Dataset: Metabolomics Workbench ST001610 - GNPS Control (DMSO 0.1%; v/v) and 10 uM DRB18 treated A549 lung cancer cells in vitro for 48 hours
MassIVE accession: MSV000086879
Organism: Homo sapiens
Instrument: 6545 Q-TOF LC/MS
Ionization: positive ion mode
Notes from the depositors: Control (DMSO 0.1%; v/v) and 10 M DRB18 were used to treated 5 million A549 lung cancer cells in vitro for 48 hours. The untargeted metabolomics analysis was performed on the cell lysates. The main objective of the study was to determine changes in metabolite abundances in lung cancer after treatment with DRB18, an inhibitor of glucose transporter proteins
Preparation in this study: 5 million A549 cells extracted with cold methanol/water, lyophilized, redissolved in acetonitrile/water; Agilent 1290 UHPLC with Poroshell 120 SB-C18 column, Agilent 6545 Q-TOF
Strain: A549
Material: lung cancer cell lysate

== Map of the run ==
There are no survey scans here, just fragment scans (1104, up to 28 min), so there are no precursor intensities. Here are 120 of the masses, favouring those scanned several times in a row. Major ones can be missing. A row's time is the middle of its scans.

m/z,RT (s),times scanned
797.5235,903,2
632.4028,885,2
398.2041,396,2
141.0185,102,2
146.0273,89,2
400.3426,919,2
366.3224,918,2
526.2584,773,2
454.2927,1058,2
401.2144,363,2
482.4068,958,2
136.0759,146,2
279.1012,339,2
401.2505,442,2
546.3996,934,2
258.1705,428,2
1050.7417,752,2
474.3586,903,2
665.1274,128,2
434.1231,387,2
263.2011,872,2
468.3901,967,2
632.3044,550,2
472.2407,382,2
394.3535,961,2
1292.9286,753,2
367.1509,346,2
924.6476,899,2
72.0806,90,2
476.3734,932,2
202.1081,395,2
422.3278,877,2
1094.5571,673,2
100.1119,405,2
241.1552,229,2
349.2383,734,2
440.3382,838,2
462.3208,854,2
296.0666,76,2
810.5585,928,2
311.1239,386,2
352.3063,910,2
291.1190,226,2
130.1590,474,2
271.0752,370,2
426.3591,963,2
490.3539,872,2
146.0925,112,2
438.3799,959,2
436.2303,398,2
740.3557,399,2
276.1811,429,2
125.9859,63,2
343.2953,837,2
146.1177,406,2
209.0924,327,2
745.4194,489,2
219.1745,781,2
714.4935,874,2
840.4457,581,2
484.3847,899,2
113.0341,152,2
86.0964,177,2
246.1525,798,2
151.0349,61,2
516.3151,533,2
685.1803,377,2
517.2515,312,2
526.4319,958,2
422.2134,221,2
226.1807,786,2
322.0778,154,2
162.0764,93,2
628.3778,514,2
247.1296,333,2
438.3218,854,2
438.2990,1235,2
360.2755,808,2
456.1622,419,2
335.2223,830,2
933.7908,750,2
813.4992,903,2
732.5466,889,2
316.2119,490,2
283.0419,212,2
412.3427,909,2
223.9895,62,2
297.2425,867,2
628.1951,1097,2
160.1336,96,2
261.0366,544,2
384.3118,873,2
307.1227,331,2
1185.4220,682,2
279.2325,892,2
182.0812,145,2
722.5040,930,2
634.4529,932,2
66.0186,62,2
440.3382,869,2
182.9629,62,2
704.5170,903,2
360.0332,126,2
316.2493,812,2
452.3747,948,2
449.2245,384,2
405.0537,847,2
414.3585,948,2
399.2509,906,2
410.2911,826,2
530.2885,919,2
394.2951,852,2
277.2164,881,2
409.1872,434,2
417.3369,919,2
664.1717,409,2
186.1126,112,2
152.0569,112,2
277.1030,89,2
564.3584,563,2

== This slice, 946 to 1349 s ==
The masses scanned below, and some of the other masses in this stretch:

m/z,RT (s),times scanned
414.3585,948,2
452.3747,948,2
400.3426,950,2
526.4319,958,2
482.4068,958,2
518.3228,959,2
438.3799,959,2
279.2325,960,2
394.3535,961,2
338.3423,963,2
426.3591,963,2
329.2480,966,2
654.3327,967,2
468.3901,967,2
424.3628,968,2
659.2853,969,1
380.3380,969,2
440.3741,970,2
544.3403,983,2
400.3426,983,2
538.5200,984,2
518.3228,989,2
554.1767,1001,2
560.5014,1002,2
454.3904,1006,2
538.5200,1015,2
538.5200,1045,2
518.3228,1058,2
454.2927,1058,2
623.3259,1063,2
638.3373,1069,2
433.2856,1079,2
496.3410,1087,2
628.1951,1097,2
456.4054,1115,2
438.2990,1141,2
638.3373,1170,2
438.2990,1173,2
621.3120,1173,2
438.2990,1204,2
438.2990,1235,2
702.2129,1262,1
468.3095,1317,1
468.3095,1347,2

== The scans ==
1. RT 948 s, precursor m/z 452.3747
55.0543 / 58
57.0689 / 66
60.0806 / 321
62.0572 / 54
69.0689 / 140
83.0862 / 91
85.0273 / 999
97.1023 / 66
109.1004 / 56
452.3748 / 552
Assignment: Composition C27H50NO4+; not identified further. Confidence 1.00. Class: Fatty Acyls.
Fragment ions:
  55.0543 C4H7+
  57.0689 C4H9+
  60.0806 C3H10N+
  69.0689 C5H9+
  83.0862 C6H11+
  85.0273 C4H5O2+
  109.1004 C8H13+
  452.3748 C27H50NO4+ (precursor)

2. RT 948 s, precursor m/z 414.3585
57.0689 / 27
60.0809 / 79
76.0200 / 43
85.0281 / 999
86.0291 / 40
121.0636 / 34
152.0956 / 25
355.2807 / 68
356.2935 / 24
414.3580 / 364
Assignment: Composition C24H48NO4+; not identified further. Confidence 0.97. Class: Fatty Acyls. A better scan would help confirm this.
Fragment ions:
  60.0809 C3H10N+
  85.0281 C4H5O2+
  414.3580 C24H48NO4+ (precursor)

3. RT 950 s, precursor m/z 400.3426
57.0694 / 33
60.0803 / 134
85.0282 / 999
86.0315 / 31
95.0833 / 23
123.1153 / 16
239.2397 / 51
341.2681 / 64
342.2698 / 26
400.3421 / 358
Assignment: Composition C23H46NO4+; not identified further. Confidence 1.00. Class: Fatty Acyls.
Fragment ions:
  60.0803 C3H10N+
  85.0282 C4H5O2+
  341.2681 C20H37O4+ (loss of C3H9N)
  400.3421 C23H46NO4+ (precursor)

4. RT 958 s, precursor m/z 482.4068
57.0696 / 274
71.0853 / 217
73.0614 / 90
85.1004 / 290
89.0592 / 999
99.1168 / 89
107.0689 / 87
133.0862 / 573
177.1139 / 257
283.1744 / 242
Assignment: Composition C25H56NO7+; not identified further. Confidence 1.00. Class: Organooxygen compounds.
Fragment ions:
  57.0696 C4H9+
  71.0853 C5H11+
  85.1004 C6H13+
  99.1168 C7H15+
  283.1744 C12H27O7+

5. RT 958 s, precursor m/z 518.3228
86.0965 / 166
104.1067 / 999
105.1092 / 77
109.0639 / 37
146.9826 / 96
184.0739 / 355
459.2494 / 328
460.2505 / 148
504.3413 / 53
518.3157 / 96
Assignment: Level 3: C24H50NO7P | [M+Na]+ | LPC 16:0 or isomer. Branching and the place of the chain on the backbone are not determined. Belongs to lysophosphatidylcholine.
Fragment ions:
  86.0965 C5H12N+
  104.1067 C5H14NO+
  459.2494 C21H41NaO7P+ (loss of C3H9N)
  518.3157 C24H50NNaO7P+ (precursor)

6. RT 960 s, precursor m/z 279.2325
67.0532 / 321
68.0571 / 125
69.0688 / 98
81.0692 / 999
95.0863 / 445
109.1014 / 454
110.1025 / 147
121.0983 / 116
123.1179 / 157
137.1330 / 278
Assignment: Composition C18H31O2+; not identified further. Confidence 0.98. Class: Fatty Acyls. A better scan would help confirm this.
Fragment ions:
  67.0532 C5H7+
  69.0688 C5H9+
  81.0692 C6H9+
  95.0863 C7H11+
  109.1014 C8H13+
  137.1330 C10H17+

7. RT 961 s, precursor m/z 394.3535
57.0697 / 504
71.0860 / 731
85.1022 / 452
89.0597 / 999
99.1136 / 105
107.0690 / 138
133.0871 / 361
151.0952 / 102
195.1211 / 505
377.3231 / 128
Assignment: Likely formula C21H44O5 ([M+NH4]+, ion C21H48NO5+). Confidence 0.89. Class: Organooxygen compounds. A better scan would help confirm this.
Fragment ions:
  57.0697 C4H9+
  71.0860 C5H11+
Ranked candidates for C21H44O5 [M+NH4]+:
  2-[2-[2-(2-tridecoxyethoxy)ethoxy]ethoxy]ethanol, CCCCCCCCCCCCCOCCOCCOCCOCCO, p=0.44
  something else, p=0.56

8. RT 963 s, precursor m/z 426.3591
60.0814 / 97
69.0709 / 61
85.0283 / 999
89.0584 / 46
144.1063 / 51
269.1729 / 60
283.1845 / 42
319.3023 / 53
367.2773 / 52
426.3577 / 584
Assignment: Composition C25H48NO4+; not identified further. Confidence 0.99. Class: Fatty Acyls.
Fragment ions:
  60.0814 C3H10N+
  85.0283 C4H5O2+
  269.1729 C15H25O4+
  426.3577 C25H48NO4+ (precursor)

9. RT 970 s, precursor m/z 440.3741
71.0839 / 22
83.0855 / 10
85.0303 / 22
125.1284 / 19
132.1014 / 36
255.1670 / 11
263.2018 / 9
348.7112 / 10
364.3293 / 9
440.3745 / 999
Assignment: Best ion formula, uncertain: C26H50NO4+.

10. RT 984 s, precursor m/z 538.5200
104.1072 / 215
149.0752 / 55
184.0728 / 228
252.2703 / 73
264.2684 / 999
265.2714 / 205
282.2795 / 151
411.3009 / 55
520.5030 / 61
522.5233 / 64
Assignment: [M+H]+ of Cer 18:1;O2/16:0, C34H67NO3 (rule-based lipid annotation). Double-bond positions are not determined.
Fragment ions:
  264.2684 C18H34N+
  282.2795 C18H36NO+

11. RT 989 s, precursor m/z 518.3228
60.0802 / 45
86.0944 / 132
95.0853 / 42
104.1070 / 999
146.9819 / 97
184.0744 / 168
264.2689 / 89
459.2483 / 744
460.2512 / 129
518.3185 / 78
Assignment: C24H50NO7P, seen as [M+Na]+: LPC 16:0. Branching and the place of the chain on the backbone are not determined. Belongs to lysophosphatidylcholine.
Fragment ions:
  60.0802 C3H10N+
  95.0853 C7H11+
  104.1070 C5H14NO+
  146.9819 C2H5NaO4P+
  459.2483 C21H41NaO7P+ (loss of C3H9N)
  518.3185 C24H50NNaO7P+ (precursor)

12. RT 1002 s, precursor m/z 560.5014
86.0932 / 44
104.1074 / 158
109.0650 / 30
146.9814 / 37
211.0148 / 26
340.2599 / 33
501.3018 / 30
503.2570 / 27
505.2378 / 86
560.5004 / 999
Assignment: Low-mass fragments fit 109.0650 C7H9O+, 104.1074 C5H14NO+. Commonly read as 104.1074 (choline), though other structures fit. No formula scored well. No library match.

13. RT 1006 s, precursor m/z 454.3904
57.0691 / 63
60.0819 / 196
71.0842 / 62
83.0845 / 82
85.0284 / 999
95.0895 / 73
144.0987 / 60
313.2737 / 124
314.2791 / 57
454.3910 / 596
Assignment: Composition C27H52NO4+; not identified further. Confidence 1.00. Class: Fatty Acyls.
Fragment ions:
  57.0691 C4H9+
  83.0845 C6H11+
  85.0284 C4H5O2+
  313.2737 C19H37O3+
  454.3910 C27H52NO4+ (precursor)

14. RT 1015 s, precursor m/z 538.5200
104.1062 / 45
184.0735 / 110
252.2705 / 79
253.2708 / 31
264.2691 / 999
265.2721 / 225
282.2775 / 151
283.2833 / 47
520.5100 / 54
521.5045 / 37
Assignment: Lipid: Cer 18:1;O2/16:0 (C34H67NO3, [M+H]+).
Fragment ions:
  264.2691 C18H34N+
  282.2775 C18H36NO+
  520.5100 C34H66NO2+ (loss of H2O)

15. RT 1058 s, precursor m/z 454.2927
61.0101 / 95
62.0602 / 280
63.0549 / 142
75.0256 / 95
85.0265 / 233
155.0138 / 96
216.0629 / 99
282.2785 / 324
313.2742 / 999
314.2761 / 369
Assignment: Fragments are those of a lysophosphatidylethanolamine. Mass fits LPE 16:0, C21H44NO7P, as [M+H]+. The spectrum gives chain length, not branching or attachment site.
Fragment ions:
  62.0602 C2H8NO+
  216.0629 C5H15NO6P+
  282.2785 C18H36NO+
  313.2742 C19H37O3+

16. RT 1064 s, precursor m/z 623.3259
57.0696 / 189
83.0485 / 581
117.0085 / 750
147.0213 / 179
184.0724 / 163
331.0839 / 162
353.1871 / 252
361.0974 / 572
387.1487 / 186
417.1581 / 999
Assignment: Low-mass fragments fit 57.0696 C4H9+. No formula scored well. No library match.

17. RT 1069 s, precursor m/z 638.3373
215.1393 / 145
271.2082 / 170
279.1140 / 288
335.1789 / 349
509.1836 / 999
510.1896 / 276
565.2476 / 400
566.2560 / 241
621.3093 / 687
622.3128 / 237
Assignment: Mass differences fit NH3 to 621.3093. No formula scored well. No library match.

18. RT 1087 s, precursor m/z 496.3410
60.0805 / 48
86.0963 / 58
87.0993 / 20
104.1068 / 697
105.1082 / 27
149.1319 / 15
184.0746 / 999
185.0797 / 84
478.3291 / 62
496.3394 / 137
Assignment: Lipid LPC 16:0 (C24H51NO7P, [M]+), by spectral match. Branching and the place of the chain on the backbone are not determined. Belongs to lysophosphatidylcholine.
Fragment ions:
  60.0805 C3H10N+
  86.0963 C5H12N+
  104.1068 C5H14NO+
  478.3291 C24H49NO6P+ (loss of H2O)
  496.3394 C24H51NO7P+ (precursor)

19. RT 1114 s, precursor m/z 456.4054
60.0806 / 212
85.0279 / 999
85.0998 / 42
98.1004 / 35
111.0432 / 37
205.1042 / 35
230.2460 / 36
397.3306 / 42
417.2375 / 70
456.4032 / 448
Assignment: Fragments are those of a acylcarnitine. Mass fits CAR 20:0, C27H53NO4, as [M+H]+.
Fragment ions:
  60.0806 C3H10N+
  85.0279 C4H5O2+
  397.3306 C24H45O4+ (loss of C3H9N)
  456.4032 C27H54NO4+ (precursor)

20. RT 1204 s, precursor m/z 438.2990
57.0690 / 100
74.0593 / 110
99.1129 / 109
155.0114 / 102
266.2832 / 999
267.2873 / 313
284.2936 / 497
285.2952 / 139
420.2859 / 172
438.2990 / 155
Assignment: Mass differences fit H2O to 420.2859. Low-mass fragments fit 74.0593 C3H8NO+, 57.0690 C4H9+. No formula scored well. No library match.

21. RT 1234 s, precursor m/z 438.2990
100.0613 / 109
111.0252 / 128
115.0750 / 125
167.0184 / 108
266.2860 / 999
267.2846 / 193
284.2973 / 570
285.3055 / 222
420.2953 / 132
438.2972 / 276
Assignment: Composition C21H45NO6P+; not identified further.

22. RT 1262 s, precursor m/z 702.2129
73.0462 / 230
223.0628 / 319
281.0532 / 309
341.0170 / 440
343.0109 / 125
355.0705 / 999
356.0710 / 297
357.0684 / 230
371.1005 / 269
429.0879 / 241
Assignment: No formula scored well. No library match.

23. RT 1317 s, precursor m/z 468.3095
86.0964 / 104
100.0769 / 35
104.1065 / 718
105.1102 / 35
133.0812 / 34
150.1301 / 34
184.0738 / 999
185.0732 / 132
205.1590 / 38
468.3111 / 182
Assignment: [M+H]+ of LPC 14:0, C22H46NO7P (rule-based lipid annotation).
Fragment ions:
  86.0964 C5H12N+
  104.1065 C5H14NO+
  184.0738 C5H15NO4P+
  468.3111 C22H47NO7P+ (precursor)

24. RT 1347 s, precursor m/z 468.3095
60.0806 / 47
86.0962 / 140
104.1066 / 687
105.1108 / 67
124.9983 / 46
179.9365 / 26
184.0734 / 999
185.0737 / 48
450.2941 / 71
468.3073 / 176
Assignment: LPC 14:0, C22H46NO7P, [M+H]+; lysophosphatidylcholine by its class-specific fragments. The spectrum gives chain length, not branching or attachment site.
Fragment ions:
  60.0806 C3H10N+
  86.0962 C5H12N+
  104.1066 C5H14NO+
  184.0734 C5H15NO4P+
  468.3073 C22H47NO7P+ (precursor)

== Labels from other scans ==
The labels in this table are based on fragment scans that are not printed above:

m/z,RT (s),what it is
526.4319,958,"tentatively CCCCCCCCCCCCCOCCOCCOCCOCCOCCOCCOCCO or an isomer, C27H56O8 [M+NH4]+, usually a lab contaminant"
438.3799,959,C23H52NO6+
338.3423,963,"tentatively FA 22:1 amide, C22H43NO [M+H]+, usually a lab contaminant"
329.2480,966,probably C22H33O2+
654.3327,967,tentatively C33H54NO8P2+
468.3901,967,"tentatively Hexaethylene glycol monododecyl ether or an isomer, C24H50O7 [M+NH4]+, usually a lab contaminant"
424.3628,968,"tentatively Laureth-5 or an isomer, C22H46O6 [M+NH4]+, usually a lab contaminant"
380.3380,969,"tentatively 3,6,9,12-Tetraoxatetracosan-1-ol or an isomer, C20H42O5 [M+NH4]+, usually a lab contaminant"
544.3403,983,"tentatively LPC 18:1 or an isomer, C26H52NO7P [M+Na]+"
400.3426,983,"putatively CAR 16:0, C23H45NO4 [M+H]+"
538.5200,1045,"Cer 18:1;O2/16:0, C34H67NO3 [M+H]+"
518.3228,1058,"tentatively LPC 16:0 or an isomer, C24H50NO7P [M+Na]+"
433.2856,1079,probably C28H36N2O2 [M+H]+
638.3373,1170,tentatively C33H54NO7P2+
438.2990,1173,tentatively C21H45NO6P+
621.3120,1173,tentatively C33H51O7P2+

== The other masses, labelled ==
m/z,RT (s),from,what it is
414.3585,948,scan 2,probably C24H48NO4+
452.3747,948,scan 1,C27H50NO4+
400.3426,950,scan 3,C23H46NO4+
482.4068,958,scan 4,C25H56NO7+
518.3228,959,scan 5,"tentatively LPC 16:0 or an isomer, C24H50NO7P [M+Na]+"
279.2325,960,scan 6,probably C18H31O2+
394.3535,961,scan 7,probably C21H44O5 [M+NH4]+
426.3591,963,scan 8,C25H48NO4+
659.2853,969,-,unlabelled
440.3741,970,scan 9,tentatively C26H50NO4+
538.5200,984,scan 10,"Cer 18:1;O2/16:0, C34H67NO3 [M+H]+"
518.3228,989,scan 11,"putatively LPC 16:0, C24H50NO7P [M+Na]+"
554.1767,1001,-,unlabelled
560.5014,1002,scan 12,unlabelled
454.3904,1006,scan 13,C27H52NO4+
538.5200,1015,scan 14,"Cer 18:1;O2/16:0, C34H67NO3 [M+H]+"
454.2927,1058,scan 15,"LPE 16:0, C21H44NO7P [M+H]+"
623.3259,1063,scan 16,unlabelled
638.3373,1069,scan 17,unlabelled
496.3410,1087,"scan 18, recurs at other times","putatively LPC 16:0, C24H51NO7P [M]+ (perhaps background, or a peak's tail)"
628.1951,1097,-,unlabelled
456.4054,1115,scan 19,"CAR 20:0, C27H53NO4 [M+H]+"
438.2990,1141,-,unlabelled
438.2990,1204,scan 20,unlabelled
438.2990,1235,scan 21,probably C21H45NO6P+
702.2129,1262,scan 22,unlabelled
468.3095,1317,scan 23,"LPC 14:0, C22H46NO7P [M+H]+"
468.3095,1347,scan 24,"LPC 14:0, C22H46NO7P [M+H]+"